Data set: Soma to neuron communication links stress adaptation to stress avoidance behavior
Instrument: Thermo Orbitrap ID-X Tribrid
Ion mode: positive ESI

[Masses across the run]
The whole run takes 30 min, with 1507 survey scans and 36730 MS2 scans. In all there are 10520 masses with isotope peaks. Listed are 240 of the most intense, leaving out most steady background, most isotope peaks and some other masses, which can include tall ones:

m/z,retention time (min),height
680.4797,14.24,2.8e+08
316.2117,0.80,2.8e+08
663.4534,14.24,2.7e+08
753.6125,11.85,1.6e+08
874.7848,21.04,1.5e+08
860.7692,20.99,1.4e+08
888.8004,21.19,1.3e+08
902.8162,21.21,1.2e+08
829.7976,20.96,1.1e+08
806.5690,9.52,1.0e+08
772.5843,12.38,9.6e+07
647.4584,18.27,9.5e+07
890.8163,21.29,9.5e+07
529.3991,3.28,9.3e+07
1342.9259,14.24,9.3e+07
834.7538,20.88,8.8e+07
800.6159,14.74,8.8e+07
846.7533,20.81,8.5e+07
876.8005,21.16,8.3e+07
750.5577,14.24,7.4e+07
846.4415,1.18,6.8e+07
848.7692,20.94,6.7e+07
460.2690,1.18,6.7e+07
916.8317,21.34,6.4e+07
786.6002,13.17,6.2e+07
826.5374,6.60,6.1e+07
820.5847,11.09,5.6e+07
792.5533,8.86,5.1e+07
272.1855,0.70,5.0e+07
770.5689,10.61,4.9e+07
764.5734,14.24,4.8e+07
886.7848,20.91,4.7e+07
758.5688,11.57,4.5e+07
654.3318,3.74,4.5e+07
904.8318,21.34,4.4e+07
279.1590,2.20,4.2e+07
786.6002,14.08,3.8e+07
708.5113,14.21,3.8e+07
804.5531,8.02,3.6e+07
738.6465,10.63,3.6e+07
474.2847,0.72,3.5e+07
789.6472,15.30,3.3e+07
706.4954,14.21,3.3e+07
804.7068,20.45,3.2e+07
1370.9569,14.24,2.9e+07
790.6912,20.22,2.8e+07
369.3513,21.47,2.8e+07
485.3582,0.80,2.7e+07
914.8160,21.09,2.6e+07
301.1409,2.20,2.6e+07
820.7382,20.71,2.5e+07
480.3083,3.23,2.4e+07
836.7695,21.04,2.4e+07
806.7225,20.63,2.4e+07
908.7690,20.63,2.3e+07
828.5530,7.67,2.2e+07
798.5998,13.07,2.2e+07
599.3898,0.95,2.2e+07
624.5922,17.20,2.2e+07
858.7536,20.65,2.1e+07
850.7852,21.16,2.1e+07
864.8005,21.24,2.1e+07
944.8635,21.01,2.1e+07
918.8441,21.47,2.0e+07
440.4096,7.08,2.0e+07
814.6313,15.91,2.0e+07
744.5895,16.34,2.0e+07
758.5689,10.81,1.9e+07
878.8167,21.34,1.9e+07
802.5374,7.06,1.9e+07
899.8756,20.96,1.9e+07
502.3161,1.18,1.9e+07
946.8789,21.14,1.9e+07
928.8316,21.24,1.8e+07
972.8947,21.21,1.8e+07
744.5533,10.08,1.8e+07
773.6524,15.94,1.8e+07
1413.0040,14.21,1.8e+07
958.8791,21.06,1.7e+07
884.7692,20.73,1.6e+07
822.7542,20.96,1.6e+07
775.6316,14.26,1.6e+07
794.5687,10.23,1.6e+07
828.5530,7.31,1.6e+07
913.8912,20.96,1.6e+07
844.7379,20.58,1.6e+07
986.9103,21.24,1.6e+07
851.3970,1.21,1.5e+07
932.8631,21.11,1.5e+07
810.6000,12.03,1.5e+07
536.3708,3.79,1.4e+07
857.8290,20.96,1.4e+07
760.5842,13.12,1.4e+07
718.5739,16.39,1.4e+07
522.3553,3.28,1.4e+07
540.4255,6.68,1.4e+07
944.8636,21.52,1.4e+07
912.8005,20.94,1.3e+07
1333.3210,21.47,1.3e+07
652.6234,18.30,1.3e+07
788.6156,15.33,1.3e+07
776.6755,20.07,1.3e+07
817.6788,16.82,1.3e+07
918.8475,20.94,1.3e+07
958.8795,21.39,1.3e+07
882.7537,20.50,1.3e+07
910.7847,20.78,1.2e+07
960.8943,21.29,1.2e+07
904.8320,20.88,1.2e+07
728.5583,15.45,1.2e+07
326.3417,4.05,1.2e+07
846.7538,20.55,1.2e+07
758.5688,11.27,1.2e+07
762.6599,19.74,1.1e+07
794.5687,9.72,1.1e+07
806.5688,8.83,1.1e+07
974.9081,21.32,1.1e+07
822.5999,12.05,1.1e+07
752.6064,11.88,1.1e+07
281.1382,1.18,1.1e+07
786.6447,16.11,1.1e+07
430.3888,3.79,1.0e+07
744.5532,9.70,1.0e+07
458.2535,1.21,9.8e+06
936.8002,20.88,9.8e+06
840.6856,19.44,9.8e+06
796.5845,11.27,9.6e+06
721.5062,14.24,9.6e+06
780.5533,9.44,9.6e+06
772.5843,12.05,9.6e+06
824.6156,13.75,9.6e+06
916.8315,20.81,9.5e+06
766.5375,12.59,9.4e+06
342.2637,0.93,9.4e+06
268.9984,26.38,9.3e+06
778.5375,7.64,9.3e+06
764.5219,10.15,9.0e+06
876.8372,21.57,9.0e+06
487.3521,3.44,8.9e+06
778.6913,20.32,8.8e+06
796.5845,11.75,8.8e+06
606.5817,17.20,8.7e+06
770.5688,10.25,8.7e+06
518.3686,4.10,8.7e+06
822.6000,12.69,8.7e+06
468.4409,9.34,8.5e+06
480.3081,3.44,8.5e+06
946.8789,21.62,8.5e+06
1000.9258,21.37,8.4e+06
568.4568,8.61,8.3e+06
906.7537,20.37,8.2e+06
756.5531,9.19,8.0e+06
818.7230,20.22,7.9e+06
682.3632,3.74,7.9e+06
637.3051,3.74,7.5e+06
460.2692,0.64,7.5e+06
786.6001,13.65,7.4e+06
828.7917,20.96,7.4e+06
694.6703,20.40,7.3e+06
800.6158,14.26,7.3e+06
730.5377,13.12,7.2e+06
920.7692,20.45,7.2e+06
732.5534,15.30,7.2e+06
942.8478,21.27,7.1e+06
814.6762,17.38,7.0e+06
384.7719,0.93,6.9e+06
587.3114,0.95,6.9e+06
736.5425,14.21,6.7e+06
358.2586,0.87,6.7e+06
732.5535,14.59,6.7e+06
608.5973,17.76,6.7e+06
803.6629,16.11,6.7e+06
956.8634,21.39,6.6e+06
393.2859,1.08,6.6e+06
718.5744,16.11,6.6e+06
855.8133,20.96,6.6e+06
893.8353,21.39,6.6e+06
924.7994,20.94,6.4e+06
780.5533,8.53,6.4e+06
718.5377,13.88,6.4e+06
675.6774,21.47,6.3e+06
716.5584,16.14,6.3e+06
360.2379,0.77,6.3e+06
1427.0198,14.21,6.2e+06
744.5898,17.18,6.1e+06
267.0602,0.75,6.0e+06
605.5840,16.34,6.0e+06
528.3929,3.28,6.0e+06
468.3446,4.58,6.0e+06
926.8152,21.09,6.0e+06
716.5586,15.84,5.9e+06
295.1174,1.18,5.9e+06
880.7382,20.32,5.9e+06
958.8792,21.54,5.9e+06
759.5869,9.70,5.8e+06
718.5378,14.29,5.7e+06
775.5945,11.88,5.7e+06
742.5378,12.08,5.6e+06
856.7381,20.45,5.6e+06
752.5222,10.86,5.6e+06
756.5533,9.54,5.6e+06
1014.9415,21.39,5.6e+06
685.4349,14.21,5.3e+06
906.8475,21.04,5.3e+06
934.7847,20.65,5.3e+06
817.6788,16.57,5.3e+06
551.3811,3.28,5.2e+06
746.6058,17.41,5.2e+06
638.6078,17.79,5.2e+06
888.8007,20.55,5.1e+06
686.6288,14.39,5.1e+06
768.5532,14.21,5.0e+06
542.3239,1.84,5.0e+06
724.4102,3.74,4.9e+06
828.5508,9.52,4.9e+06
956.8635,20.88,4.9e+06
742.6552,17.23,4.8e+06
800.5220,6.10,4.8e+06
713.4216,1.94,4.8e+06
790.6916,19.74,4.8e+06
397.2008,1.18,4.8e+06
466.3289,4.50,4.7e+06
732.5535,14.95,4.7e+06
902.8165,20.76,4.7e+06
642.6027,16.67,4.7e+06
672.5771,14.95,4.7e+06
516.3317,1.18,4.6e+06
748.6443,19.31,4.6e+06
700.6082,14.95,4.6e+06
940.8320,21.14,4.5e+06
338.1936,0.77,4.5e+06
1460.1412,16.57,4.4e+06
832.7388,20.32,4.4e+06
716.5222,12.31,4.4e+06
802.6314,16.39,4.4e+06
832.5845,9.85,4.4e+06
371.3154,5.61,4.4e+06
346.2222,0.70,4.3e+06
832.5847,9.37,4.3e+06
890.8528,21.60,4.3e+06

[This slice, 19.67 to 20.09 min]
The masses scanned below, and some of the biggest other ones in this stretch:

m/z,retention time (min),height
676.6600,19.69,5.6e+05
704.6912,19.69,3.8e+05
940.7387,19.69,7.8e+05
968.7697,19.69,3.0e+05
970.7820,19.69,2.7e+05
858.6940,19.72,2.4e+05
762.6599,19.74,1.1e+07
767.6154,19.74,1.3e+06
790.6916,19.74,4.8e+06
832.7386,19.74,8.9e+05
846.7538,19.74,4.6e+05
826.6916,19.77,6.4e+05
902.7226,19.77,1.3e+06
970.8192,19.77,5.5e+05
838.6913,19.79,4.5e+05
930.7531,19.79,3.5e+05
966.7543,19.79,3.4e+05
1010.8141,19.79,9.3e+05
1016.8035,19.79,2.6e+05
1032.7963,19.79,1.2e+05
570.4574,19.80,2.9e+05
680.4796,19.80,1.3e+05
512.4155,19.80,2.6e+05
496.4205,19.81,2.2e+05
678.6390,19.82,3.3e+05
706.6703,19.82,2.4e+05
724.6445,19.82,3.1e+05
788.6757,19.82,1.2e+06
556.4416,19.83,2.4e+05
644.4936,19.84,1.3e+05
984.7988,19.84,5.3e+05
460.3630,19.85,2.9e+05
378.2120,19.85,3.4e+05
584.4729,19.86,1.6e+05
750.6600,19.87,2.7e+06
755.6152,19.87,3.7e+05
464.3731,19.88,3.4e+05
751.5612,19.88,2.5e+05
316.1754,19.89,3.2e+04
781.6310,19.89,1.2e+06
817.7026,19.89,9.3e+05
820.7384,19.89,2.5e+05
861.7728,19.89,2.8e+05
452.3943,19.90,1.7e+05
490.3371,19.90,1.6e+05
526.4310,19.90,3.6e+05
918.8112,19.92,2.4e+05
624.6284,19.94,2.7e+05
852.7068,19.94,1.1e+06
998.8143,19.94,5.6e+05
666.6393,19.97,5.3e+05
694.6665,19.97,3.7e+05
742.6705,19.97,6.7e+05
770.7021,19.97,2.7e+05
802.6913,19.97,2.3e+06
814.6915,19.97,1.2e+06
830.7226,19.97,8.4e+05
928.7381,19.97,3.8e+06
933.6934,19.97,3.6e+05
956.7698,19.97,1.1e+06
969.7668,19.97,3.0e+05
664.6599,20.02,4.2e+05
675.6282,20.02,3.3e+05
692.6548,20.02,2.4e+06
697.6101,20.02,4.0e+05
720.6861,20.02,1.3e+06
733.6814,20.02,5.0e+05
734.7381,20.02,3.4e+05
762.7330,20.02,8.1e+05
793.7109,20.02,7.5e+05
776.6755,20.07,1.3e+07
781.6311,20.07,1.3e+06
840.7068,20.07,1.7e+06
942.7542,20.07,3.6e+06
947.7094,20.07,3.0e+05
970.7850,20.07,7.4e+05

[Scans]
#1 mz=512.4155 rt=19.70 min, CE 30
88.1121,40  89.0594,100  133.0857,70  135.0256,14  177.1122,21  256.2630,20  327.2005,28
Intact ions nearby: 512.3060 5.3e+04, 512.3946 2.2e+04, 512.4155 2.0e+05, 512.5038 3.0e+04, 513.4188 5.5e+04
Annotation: The ion is C26H58NO8+. Confidence 0.99. Class: Organooxygen compounds.
Peak formulas, by exact mass: 89.0594 C4H9O2+; 133.0857 C6H13O3+; 177.1122 C8H17O4+; 256.2630 C16H34NO+; 327.2005 C14H31O8+ loss of C12H27N

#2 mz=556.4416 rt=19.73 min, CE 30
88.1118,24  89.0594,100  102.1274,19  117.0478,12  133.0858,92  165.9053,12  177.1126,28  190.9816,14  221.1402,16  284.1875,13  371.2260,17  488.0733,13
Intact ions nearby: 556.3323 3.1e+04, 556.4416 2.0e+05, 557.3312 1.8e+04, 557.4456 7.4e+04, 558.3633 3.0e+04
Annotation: The ion is C28H62NO9+. Confidence 1.00. Class: Organooxygen compounds.
Peak formulas, by exact mass: 89.0594 C4H9O2+; 133.0858 C6H13O3+; 177.1126 C8H17O4+; 221.1402 C13H19NO2+•; 371.2260 C16H35O9+ loss of C12H27N

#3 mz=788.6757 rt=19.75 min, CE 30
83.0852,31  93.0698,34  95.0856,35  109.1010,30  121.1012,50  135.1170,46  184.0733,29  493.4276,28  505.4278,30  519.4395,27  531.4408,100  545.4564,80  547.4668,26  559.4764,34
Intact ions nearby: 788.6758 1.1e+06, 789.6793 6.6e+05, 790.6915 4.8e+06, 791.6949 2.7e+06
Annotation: The ion is C49H90NO6+. Confidence 1.00. Class: Glycerolipids.
Peak formulas, by exact mass: 83.0852 C6H11+; 93.0698 C7H9+; 95.0856 C7H11+; 109.1010 C8H13+; 121.1012 C9H13+; 135.1170 C10H15+; 519.4395 C33H59O4+; 531.4408 C34H59O4+; 545.4564 C35H61O4+

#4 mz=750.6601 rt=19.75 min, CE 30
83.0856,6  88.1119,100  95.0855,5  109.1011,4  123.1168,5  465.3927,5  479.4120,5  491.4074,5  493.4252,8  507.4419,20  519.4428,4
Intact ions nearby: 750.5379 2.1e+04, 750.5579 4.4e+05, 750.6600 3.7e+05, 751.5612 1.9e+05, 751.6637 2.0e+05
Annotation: The ion is C46H88NO6+. Confidence 0.98. Class: Glycerolipids.
Peak formulas, by exact mass: 83.0856 C6H11+; 95.0855 C7H11+; 109.1011 C8H13+; 123.1168 C9H15+; 465.3927 C29H53O4+; 491.4074 C31H55O4+; 493.4252 C31H57O4+

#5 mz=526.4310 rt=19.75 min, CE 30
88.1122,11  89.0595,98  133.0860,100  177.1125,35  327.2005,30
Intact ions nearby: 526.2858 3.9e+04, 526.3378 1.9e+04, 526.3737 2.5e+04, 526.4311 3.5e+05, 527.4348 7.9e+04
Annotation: Ion C27H60NO8+, likely [M+NH4]+ of C27H56O8; structure open. Confidence 0.98. Class: Organooxygen compounds.
Chance of each structure for C27H56O8 [M+NH4]+: CCCCCCCCCCCCCOCCOCCOCCOCCOCCOCCOCCO (19%); CCCCCCCCCCCC(C)OCCOCCOCCOCCOCCOCCOCCO (in silico) (10%); other (71%)
Peak formulas, by exact mass: 327.2005 C14H31O8+ loss of C13H29N

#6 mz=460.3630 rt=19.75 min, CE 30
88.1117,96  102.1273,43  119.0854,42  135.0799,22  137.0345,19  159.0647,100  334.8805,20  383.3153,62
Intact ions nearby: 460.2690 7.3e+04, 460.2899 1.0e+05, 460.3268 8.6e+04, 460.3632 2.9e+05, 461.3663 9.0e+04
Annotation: The ion is C25H50NO6+. Confidence 0.96.
Peak formulas, by exact mass: 119.0854 C9H11+; 135.0799 C9H11O+; 159.0647 C7H11O4+; 383.3153 C23H43O4+ loss of C2H7NO2

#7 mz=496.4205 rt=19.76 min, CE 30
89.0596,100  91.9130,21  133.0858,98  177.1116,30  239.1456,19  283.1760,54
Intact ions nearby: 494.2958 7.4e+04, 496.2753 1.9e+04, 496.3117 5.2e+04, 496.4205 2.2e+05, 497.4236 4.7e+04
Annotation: Ion C26H58NO7+, likely [M+NH4]+ of C26H54O7; structure open. Confidence 0.91. Class: Organooxygen compounds.

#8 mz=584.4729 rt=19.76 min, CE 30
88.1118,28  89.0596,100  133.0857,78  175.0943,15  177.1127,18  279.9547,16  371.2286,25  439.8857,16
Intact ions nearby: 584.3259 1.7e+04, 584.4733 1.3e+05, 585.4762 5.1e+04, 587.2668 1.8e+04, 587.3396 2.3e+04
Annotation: The ion is C30H66NO9+. Confidence 0.97. Class: Organooxygen compounds.
Peak formulas, by exact mass: 89.0596 C4H9O2+; 133.0857 C6H13O3+; 177.1127 C8H17O4+

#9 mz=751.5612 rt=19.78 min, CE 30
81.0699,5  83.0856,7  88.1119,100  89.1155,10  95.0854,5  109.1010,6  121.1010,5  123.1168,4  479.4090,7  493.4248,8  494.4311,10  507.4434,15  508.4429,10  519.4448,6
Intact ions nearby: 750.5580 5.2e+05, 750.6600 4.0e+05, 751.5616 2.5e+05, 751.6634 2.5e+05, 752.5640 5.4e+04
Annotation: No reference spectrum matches. No confident formula. Low-mass fragments fit 109.1010 C8H13+, 88.1119 C5H14N+, 83.0856 C6H11+.

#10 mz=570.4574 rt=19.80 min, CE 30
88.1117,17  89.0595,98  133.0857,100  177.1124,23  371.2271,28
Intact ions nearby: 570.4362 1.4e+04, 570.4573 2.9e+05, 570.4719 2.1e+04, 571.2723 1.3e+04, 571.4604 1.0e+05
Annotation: Ion C29H64NO9+, likely [M+NH4]+ of C29H60O9; structure open. Confidence 0.95. Class: Organooxygen compounds.
Chance of each structure for C29H60O9 [M+NH4]+: CCCCCCCCCCCC(C)OCCOCCOCCOCCOCCOCCOCCOCCO (26%); CCCCCCCCCCCCCOCCOCCOCCOCCOCCOCCOCCOCCO (14%); CCCCCCCCCCC(CC)OCCOCCOCCOCCOCCOCCOCCOCCO (in silico) (4%); CCCCCCC(CCCCCC)OCCOCCOCCOCCOCCOCCOCCOCCO (in silico) (3%); other (53%)
Peak formulas, by exact mass: 89.0595 C4H9O2+; 133.0857 C6H13O3+; 177.1124 C8H17O4+; 371.2271 C16H35O9+ loss of C13H29N

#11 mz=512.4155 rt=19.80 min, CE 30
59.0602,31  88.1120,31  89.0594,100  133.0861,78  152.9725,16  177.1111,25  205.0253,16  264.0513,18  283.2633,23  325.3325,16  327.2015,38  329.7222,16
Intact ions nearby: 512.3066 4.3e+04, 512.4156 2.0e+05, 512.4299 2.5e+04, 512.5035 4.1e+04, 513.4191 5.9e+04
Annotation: The ion is C26H58NO8+. Confidence 0.99. Class: Organooxygen compounds.
Peak formulas, by exact mass: 89.0594 C4H9O2+; 133.0861 C6H13O3+; 177.1111 C8H17O4+; 327.2015 C14H31O8+ loss of C12H27N

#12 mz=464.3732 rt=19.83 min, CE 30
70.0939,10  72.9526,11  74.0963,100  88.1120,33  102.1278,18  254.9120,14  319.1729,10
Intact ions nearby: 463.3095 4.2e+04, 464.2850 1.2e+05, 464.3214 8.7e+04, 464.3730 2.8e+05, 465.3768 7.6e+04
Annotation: The ion is C28H50NO4+. Confidence 0.98.
Peak formulas, by exact mass: 74.0963 C4H12N+; 88.1120 C5H14N+; 102.1278 C6H16N+

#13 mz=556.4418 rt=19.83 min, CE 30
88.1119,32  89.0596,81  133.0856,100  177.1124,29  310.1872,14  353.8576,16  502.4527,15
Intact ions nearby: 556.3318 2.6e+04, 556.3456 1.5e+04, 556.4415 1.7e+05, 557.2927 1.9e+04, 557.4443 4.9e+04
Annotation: The ion is C28H62NO9+. Confidence 1.00. Class: Organooxygen compounds.
Peak formulas, by exact mass: 89.0596 C4H9O2+; 133.0856 C6H13O3+; 177.1124 C8H17O4+

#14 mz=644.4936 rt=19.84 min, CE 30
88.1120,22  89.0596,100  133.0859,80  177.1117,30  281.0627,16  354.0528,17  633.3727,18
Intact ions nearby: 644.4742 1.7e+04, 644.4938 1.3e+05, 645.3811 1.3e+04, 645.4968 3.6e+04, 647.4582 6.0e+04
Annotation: The ion is C32H70NO11+. Confidence 0.99. Class: Organooxygen compounds.
Peak formulas, by exact mass: 89.0596 C4H9O2+; 133.0859 C6H13O3+; 177.1117 C8H17O4+

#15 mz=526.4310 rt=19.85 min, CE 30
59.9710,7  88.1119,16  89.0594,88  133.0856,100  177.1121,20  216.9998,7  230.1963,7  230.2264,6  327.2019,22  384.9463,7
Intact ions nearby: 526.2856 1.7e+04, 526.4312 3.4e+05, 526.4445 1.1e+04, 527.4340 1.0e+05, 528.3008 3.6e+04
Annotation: Ion C27H60NO8+, likely [M+NH4]+ of C27H56O8; structure open. Confidence 0.96. Class: Organooxygen compounds.
Chance of each structure for C27H56O8 [M+NH4]+: CCCCCCCCCCCCCOCCOCCOCCOCCOCCOCCOCCO (19%); CCCCCCCCCCCC(C)OCCOCCOCCOCCOCCOCCOCCO (in silico) (10%); other (71%)

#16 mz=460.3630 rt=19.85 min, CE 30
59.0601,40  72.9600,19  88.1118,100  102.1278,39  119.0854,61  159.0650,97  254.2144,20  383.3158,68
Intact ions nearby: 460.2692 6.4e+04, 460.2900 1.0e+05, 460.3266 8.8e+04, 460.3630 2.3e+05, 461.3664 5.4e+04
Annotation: The ion is C25H50NO6+. Confidence 0.96.
Peak formulas, by exact mass: 119.0854 C9H11+; 159.0650 C7H11O4+; 383.3158 C23H43O4+ loss of C2H7NO2

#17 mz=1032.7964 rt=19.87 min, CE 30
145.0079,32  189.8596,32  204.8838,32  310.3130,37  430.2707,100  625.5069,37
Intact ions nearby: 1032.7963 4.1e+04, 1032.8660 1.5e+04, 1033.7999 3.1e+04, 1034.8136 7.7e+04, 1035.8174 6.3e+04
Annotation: Tentatively CCCCCCC=CCCCCCCCC(=O)OC(COC(=O)CCCCCCCCCC=CCCCCCCCC)COP(=O)(O)OCCNC(=O)CCCCCCCCCCCCCCCCC or a related isomer (C59H112NO9P, [M+Na]+). This ion alone may not settle the call. Confidence 0.52.

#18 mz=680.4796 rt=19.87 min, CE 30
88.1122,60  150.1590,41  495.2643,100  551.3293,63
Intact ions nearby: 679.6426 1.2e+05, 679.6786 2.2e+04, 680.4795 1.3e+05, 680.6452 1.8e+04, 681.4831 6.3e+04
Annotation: The ion is C42H67NO4P+. This ion alone may not settle the call. Confidence 0.95.
Peak formulas, by exact mass: 495.2643 C30H40O4P+ loss of C12H27N

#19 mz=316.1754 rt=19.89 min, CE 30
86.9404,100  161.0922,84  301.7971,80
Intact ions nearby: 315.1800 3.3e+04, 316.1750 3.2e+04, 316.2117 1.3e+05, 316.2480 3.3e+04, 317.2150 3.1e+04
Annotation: Tentative composition C15H26NO6+. This ion alone may not settle the call. Some main peaks are unassigned, so the spectrum may be mixed. The spectrum may be mixed.

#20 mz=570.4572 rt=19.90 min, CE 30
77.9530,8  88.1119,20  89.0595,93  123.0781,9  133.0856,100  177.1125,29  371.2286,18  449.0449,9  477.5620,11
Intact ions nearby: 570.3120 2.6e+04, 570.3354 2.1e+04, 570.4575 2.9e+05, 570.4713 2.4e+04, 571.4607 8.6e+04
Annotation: Ion C29H64NO9+, likely [M+NH4]+ of C29H60O9; structure open. Confidence 0.93. Class: Organooxygen compounds.
Chance of each structure for C29H60O9 [M+NH4]+: CCCCCCCCCCCC(C)OCCOCCOCCOCCOCCOCCOCCOCCO (26%); CCCCCCCCCCCCCOCCOCCOCCOCCOCCOCCOCCOCCO (14%); CCCCCCCCCCC(CC)OCCOCCOCCOCCOCCOCCOCCOCCO (in silico) (4%); CCCCCCC(CCCCCC)OCCOCCOCCOCCOCCOCCOCCOCCO (in silico) (3%); other (53%)
Peak formulas, by exact mass: 89.0595 C4H9O2+; 133.0856 C6H13O3+; 177.1125 C8H17O4+

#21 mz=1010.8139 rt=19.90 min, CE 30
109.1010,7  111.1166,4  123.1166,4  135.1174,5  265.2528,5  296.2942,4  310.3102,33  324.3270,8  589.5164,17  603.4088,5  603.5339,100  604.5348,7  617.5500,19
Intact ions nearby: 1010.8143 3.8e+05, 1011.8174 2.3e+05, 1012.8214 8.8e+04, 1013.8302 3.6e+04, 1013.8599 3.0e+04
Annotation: Appears at about the same time as scan 17, and together they fit one molecule, C59H112NO9P, as [M+Na]+ there and [M+H]+ here. That would make the ion C59H113NO9P+.
Chance of each structure for C59H112NO9P [M+H]+: CCCCCCCCC=CCCCCCCCC(=O)OCC(COP(=O)(O)OCCNC(=O)CCCCCCCCCCCCCCCCC)OC(=O)CCCCCCCC=CCCCCCCCC (44%); other (56%)
Peak formulas, by exact mass: 109.1010 C8H13+; 111.1166 C8H15+; 123.1166 C9H15+; 135.1174 C10H15+; 265.2528 C18H33O+; 296.2942 C19H38NO+; 310.3102 C20H40NO+; 589.5164 C38H69O4+; 603.5339 C39H71O4+; 617.5500 C40H73O4+

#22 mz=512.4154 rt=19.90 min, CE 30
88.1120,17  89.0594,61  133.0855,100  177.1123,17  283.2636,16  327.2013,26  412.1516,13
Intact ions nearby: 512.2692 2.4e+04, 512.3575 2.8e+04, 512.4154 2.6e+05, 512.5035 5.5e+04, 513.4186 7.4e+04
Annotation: Ion C26H58NO8+, likely [M+NH4]+ of C26H54O8; structure open. Confidence 0.94. Class: Organooxygen compounds.
Peak formulas, by exact mass: 89.0594 C4H9O2+; 133.0855 C6H13O3+; 177.1123 C8H17O4+; 327.2013 C14H31O8+ loss of C12H27N

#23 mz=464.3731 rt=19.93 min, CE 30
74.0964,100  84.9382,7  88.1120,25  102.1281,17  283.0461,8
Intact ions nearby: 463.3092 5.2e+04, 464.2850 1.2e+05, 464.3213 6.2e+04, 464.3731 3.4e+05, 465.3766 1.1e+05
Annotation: The ion is C28H50NO4+. Confidence 0.98.
Peak formulas, by exact mass: 74.0964 C4H12N+; 88.1120 C5H14N+; 102.1281 C6H16N+

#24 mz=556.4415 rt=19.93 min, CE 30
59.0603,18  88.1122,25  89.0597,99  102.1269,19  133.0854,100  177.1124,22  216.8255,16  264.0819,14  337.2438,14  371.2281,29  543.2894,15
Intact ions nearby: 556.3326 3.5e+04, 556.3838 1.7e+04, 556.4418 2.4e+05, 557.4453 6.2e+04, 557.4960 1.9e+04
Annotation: The ion is C28H62NO9+. Confidence 1.00. Class: Organooxygen compounds.
Peak formulas, by exact mass: 89.0597 C4H9O2+; 133.0854 C6H13O3+; 177.1124 C8H17O4+

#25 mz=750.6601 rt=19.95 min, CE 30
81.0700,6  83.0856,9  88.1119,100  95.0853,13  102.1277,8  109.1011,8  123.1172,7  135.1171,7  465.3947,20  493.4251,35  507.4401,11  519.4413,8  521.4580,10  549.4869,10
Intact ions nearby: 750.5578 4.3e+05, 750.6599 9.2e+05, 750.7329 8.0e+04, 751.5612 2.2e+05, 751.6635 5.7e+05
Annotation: The ion is C46H88NO6+. Confidence 0.98. Class: Glycerolipids.
Peak formulas, by exact mass: 81.0700 C6H9+; 83.0856 C6H11+; 95.0853 C7H11+; 109.1011 C8H13+; 123.1172 C9H15+; 135.1171 C10H15+; 493.4251 C31H57O4+; 507.4401 C32H59O4+; 519.4413 C33H59O4+; 549.4869 C35H65O4+

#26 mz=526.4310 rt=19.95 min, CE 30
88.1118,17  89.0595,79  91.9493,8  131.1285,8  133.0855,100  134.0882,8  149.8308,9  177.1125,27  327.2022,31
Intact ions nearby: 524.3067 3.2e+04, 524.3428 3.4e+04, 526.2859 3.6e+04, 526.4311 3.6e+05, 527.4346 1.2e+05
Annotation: Ion C27H60NO8+, likely [M+NH4]+ of C27H56O8; structure open. Confidence 0.96. Class: Organooxygen compounds.
Chance of each structure for C27H56O8 [M+NH4]+: CCCCCCCCCCCCCOCCOCCOCCOCCOCCOCCOCCO (19%); CCCCCCCCCCCC(C)OCCOCCOCCOCCOCCOCCOCCO (in silico) (10%); other (71%)

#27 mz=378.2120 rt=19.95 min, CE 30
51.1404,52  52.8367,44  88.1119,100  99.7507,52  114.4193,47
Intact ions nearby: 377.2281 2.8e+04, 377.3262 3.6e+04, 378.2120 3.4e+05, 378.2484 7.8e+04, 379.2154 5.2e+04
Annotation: Tentative composition C17H32NO8+. This scan alone may not settle the call. Some main peaks are unassigned, so the spectrum may be mixed.

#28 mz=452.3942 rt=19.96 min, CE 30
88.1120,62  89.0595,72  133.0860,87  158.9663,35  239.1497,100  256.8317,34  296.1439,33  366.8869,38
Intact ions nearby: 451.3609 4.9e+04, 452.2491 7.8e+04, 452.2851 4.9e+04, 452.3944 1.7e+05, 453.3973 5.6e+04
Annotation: Tentative composition C24H54NO6+. This scan alone may not settle the call.

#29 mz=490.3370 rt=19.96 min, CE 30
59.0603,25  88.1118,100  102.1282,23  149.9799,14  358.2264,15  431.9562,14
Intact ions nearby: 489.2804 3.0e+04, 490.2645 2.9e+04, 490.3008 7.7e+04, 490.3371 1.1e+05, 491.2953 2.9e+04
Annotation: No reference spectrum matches. No confident formula. Low-mass fragments fit 88.1118 C5H14N+, 59.0603 C2H7N2+. The spectrum may be mixed.

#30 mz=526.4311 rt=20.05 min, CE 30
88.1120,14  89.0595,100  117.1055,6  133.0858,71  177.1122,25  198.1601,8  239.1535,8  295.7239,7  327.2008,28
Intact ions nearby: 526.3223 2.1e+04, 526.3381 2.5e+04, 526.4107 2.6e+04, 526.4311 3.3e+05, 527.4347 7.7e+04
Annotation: Ion C27H60NO8+, likely [M+NH4]+ of C27H56O8; structure open. Confidence 0.97. Class: Organooxygen compounds.
Chance of each structure for C27H56O8 [M+NH4]+: CCCCCCCCCCCCCOCCOCCOCCOCCOCCOCCOCCO (19%); CCCCCCCCCCCC(C)OCCOCCOCCOCCOCCOCCOCCO (in silico) (10%); other (71%)
Peak formulas, by exact mass: 327.2008 C14H31O8+ loss of C13H29N

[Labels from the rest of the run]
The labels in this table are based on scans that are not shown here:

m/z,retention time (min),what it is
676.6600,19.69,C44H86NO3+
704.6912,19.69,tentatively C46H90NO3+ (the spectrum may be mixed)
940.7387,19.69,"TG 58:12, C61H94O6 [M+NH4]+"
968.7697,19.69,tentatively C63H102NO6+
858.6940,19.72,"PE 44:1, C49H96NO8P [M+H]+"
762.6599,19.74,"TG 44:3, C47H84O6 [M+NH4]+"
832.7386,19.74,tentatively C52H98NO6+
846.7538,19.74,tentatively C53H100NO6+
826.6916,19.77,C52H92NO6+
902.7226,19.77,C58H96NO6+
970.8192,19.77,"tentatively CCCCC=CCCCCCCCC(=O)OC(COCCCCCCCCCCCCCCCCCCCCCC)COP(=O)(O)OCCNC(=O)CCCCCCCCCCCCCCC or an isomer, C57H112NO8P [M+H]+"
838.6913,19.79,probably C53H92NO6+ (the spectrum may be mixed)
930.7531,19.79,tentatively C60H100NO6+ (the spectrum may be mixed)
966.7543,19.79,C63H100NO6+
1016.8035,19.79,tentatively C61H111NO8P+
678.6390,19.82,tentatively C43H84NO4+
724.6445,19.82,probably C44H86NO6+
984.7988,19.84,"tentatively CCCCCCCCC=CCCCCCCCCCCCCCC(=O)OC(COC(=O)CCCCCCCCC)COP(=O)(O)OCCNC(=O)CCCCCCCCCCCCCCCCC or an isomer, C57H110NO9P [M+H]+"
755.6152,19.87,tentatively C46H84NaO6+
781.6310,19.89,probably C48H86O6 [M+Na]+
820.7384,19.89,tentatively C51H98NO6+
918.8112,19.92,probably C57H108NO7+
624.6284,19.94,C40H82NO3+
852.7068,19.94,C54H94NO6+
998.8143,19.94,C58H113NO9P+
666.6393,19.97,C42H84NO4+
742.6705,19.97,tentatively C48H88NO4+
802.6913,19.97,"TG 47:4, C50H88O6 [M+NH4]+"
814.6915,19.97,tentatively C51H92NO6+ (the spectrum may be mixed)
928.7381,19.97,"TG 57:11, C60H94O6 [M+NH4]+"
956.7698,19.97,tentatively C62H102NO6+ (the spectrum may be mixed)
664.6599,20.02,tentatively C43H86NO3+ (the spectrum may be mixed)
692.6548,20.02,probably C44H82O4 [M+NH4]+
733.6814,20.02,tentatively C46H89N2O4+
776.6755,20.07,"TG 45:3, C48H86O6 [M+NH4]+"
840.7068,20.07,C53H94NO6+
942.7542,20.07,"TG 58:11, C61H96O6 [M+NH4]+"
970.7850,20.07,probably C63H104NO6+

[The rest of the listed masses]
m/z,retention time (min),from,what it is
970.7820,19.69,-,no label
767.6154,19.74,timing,probably [M+Na]+ of the molecule that gives 762.6599 (TG 44:3)
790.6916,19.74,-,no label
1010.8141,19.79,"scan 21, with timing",probably [M+H]+ of the molecule that gives 1032.7963 (C59H112NO9P)
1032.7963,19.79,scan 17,"tentatively CCCCCCC=CCCCCCCCC(=O)OC(COC(=O)CCCCCCCCCC=CCCCCCCCC)COP(=O)(O)OCCNC(=O)CCCCCCCCCCCCCCCCC or an isomer, C59H112NO9P [M+Na]+"
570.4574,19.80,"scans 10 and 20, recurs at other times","probably C29H60O9 [M+NH4]+ (perhaps background, or a peak's tail)"
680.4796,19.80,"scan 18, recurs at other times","probably C42H67NO4P+ (perhaps background, or a peak's tail)"
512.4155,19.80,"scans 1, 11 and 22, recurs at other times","probably C26H54O8 [M+NH4]+ (perhaps background, or a peak's tail)"
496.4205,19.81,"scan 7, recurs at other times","probably C26H54O7 [M+NH4]+ (perhaps background, or a peak's tail)"
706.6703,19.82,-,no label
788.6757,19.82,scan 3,C49H90NO6+
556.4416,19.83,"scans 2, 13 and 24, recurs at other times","C28H62NO9+ (perhaps background, or a peak's tail)"
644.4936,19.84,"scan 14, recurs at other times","C32H70NO11+ (perhaps background, or a peak's tail)"
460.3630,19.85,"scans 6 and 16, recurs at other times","C25H50NO6+ (perhaps background, or a peak's tail)"
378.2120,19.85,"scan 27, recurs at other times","tentatively C17H32NO8+ (the spectrum may be mixed) (perhaps background, or a peak's tail)"
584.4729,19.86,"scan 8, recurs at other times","C30H66NO9+ (perhaps background, or a peak's tail)"
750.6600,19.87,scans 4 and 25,C46H88NO6+
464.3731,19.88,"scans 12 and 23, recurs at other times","C28H50NO4+ (perhaps background, or a peak's tail)"
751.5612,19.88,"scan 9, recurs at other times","no label (perhaps background, or a peak's tail)"
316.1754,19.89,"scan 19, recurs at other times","tentatively C15H26NO6+ (the spectrum may be mixed) (perhaps background, or a peak's tail)"
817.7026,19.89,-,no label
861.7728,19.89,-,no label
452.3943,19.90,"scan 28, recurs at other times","tentatively C24H54NO6+ (perhaps background, or a peak's tail)"
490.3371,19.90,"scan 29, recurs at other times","no label (perhaps background, or a peak's tail)"
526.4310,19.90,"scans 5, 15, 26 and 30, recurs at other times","probably C27H56O8 [M+NH4]+ (perhaps background, or a peak's tail)"
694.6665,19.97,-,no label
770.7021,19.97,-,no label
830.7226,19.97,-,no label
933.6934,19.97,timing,probably [M+Na]+ of the molecule that gives 928.7381 (TG 57:11)
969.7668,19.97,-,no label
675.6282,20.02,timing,probably [M+H]+ of the molecule that gives 692.6548 (C44H82O4)
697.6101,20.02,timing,probably [M+Na]+ of the molecule that gives 692.6548 (C44H82O4)
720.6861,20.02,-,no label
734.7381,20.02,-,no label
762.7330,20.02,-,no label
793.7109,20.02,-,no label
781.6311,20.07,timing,probably [M+Na]+ of the molecule that gives 776.6755 (TG 45:3)
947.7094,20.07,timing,probably [M+Na]+ of the molecule that gives 942.7542 (TG 58:11)

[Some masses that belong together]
- At 19.74 min, 2 masses probably come from one molecule, TG 44:3 (C47H84O6): 762.6599 [M+NH4]+ and 767.6154 [M+Na]+.
- At 19.79 min, 2 masses probably come from one molecule, tentatively CCCCCCC=CCCCCCCCC(=O)OC(COC(=O)CCCCCCCCCC=CCCCCCCCC)COP(=O)(O)OCCNC(=O)CCCCCCCCCCCCCCCCC or an isomer (C59H112NO9P): 1032.7963 [M+Na]+ and 1010.8141 [M+H]+.
- At 19.97 min, 2 masses probably come from one molecule, TG 57:11 (C60H94O6): 928.7381 [M+NH4]+ and 933.6934 [M+Na]+.
- At 20.02 min, 3 masses probably come from one molecule, C44H82O4: 692.6548 [M+NH4]+, 675.6282 [M+H]+ and 697.6101 [M+Na]+.
- At 20.07 min, 2 masses probably come from one molecule, TG 45:3 (C48H86O6): 776.6755 [M+NH4]+ and 781.6311 [M+Na]+.
- At 20.07 min, 2 masses probably come from one molecule, TG 58:11 (C61H96O6): 942.7542 [M+NH4]+ and 947.7094 [M+Na]+.